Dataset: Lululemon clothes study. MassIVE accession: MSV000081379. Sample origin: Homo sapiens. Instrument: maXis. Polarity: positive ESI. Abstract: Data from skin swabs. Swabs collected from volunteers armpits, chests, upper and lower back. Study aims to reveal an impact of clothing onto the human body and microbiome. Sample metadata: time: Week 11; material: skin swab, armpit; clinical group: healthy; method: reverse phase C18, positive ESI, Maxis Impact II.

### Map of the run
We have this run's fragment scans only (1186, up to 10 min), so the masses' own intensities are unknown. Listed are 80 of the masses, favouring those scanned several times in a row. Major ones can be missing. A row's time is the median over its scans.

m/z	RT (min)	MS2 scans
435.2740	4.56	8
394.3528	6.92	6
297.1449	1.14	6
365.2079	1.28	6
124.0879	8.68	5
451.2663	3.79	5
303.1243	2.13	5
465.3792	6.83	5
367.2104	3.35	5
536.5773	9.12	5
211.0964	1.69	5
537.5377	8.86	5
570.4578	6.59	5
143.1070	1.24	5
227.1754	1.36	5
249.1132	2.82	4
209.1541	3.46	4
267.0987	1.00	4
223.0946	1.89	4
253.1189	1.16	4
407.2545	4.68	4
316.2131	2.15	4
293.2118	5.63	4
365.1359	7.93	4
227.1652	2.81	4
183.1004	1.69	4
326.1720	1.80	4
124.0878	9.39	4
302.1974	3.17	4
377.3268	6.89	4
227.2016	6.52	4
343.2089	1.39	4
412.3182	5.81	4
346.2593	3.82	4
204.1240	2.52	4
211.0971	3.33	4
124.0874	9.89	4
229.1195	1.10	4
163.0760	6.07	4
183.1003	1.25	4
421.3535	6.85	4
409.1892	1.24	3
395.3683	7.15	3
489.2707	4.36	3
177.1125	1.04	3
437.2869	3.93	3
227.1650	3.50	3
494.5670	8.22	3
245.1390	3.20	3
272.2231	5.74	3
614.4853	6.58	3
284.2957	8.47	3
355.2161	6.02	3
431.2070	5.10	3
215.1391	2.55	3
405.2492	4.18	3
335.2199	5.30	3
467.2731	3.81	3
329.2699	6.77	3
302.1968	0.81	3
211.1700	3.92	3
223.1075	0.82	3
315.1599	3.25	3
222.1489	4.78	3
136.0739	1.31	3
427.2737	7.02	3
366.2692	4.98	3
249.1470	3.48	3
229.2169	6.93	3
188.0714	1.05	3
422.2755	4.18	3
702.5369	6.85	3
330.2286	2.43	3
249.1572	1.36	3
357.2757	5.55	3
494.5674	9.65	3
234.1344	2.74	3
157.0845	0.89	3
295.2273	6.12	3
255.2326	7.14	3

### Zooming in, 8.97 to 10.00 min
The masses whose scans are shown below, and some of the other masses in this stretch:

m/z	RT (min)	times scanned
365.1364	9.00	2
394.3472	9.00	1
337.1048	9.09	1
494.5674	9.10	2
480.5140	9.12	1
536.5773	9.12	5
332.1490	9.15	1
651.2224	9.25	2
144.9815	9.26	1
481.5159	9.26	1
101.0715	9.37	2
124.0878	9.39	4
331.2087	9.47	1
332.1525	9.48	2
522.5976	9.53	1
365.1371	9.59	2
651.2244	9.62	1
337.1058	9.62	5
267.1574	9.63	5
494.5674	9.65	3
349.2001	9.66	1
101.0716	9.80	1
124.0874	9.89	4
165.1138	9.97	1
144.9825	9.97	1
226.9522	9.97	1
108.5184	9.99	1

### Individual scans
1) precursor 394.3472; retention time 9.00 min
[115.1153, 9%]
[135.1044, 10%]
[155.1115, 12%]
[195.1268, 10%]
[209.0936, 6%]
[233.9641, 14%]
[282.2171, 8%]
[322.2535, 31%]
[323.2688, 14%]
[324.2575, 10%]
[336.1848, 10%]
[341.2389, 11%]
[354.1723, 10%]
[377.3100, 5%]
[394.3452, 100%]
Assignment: Best ion formula, uncertain: C28H44N+. A better scan would help confirm this.

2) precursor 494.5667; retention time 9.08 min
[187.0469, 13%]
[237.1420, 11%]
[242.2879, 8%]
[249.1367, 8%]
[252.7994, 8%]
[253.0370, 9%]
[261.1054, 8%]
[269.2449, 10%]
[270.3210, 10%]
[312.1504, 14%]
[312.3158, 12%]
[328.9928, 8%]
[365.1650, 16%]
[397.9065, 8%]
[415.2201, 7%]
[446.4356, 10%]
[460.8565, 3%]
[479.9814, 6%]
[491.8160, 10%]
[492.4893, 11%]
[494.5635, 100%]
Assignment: Best ion formula, uncertain: C34H72N+. A better scan would help confirm this.

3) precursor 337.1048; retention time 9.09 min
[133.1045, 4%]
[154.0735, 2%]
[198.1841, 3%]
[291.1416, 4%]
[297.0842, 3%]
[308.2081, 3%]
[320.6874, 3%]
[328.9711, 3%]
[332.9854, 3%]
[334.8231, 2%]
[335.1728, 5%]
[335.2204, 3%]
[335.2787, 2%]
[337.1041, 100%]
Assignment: The ion is C18H18NaO5+. Another ion of the same compound would help confirm this.

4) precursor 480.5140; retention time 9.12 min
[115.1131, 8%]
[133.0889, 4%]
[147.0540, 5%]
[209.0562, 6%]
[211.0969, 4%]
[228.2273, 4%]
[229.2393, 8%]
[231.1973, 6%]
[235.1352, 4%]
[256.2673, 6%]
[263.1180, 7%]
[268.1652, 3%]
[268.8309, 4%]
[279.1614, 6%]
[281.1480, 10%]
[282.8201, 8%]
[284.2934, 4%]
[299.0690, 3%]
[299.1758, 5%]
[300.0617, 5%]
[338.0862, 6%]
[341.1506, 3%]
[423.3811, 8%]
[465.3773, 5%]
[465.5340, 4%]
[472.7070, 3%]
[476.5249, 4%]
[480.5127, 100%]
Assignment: Best ion formula, uncertain: C32H66NO+. A better scan would help confirm this.

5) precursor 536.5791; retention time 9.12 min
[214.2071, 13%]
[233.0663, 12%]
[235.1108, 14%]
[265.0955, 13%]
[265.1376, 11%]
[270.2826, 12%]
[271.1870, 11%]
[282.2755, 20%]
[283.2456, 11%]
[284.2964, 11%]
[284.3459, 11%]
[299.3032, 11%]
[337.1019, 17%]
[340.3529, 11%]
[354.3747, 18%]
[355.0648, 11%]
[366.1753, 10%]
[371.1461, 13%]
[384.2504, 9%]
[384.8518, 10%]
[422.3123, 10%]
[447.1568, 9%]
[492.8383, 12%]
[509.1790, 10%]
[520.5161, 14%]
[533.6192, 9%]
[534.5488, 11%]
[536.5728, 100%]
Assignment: Best ion formula, uncertain: C36H74NO+. A better scan would help confirm this.

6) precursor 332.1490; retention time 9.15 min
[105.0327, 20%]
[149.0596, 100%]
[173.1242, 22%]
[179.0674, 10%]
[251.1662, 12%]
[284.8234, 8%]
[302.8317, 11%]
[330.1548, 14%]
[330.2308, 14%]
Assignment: Best ion formula, uncertain: C18H22NO5+. Confidence 0.65.
Assigned peaks: 105.0327: C7H5O+; 149.0596: C9H9O2+
Candidates for C18H18O5 [M+NH4]+, with the chance of each: Diethylene glycol dibenzoate, O=C(OCCOCCOC(=O)c1ccccc1)c1ccccc1 (0.23); other (0.77)

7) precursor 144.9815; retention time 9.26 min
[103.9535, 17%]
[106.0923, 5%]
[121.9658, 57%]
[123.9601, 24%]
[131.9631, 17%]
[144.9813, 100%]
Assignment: Reads as inorganic or metal-containing ion. Confidence 0.80.

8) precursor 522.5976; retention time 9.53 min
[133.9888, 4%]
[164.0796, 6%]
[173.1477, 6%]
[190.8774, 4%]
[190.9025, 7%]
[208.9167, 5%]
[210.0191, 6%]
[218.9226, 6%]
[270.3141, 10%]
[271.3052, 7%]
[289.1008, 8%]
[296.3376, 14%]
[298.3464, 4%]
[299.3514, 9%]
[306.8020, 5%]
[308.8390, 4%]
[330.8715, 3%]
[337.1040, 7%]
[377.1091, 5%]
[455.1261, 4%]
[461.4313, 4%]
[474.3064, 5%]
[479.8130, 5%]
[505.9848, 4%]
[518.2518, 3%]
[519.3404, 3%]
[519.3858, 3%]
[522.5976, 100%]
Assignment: Best ion formula, uncertain: C36H76N+.

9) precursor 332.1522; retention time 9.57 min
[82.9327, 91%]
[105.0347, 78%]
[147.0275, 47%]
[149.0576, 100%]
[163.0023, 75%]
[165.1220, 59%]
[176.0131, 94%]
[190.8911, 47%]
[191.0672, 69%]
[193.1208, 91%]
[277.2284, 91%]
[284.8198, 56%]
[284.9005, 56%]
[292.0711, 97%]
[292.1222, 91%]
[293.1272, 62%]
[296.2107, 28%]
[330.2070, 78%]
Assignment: Best ion formula, uncertain: C18H22NO5+. A better scan would help confirm this.

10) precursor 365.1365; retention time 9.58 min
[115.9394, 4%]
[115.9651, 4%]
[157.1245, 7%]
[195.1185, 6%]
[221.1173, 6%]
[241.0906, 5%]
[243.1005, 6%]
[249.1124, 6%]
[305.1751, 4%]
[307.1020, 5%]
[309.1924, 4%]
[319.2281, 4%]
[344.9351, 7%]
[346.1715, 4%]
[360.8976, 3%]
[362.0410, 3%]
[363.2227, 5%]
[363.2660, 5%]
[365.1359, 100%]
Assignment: Best ion formula, uncertain: C20H22NaO5+. Another ion of the same compound would help confirm this.

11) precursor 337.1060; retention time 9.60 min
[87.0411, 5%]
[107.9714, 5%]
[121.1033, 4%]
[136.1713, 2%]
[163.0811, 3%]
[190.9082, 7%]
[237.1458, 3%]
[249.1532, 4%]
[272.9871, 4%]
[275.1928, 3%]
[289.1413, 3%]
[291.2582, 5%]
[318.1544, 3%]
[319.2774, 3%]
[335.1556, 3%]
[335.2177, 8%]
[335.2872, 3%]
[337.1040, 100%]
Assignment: Best ion formula, uncertain: C18H18NaO5+. Another ion of the same compound would help confirm this.

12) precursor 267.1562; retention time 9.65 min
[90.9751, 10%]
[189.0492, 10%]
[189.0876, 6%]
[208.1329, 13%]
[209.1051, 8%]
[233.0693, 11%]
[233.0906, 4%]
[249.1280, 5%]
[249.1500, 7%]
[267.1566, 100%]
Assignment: Best ion formula, uncertain: C13H24NaO4+. A better scan would help confirm this.

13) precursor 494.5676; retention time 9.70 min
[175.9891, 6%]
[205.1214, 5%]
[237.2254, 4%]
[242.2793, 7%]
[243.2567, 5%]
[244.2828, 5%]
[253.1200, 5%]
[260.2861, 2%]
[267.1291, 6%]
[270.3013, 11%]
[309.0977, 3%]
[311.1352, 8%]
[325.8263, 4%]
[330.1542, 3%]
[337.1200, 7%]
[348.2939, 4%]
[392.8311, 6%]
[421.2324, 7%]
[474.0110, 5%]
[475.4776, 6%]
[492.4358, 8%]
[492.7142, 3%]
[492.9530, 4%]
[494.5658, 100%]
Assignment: Best ion formula, uncertain: C34H72N+. A better scan would help confirm this.

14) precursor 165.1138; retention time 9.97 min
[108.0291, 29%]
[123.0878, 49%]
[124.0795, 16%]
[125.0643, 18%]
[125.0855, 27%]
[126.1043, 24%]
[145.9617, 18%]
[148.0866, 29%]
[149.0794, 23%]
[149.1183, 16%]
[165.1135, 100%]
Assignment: Best ion formula, uncertain: C8H13N4+. A better scan would help confirm this.

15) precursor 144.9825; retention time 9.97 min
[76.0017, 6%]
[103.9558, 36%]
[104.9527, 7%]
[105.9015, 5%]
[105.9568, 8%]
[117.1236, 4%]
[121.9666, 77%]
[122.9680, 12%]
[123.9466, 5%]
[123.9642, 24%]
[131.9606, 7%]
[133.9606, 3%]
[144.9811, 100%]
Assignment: Reads as inorganic or metal-containing ion. Confidence 0.80.

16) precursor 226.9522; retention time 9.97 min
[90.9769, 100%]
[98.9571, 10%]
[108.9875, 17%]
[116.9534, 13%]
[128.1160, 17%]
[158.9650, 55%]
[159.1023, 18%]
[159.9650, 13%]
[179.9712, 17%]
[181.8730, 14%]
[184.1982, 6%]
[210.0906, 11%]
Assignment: Reads as salt cluster ion. A better scan would help confirm this. Confidence 0.95.

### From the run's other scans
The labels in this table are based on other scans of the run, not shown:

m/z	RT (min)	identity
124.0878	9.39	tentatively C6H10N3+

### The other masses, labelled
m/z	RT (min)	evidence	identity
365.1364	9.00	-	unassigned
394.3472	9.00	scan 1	tentatively C28H44N+
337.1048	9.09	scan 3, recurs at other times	probably C18H18NaO5+ (perhaps background, or a peak's tail)
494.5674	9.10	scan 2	tentatively C34H72N+
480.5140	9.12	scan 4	tentatively C32H66NO+
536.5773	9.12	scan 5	tentatively C36H74NO+
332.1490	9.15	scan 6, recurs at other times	tentatively C18H22NO5+ (perhaps background, or a peak's tail)
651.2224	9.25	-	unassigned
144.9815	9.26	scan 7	probably an inorganic or metal-containing ion
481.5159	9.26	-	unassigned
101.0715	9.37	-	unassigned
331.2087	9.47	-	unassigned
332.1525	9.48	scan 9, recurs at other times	tentatively C18H22NO5+ (perhaps background, or a peak's tail)
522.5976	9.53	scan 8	tentatively C36H76N+
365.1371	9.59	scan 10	tentatively C20H22NaO5+
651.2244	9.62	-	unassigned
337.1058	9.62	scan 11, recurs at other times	tentatively C18H18NaO5+ (perhaps background, or a peak's tail)
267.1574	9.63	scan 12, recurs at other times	tentatively C13H24NaO4+ (perhaps background, or a peak's tail)
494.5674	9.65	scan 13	tentatively C34H72N+
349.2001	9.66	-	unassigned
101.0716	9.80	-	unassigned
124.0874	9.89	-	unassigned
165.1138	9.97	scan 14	tentatively C8H13N4+
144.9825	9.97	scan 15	probably an inorganic or metal-containing ion
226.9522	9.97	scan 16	probably a salt cluster ion
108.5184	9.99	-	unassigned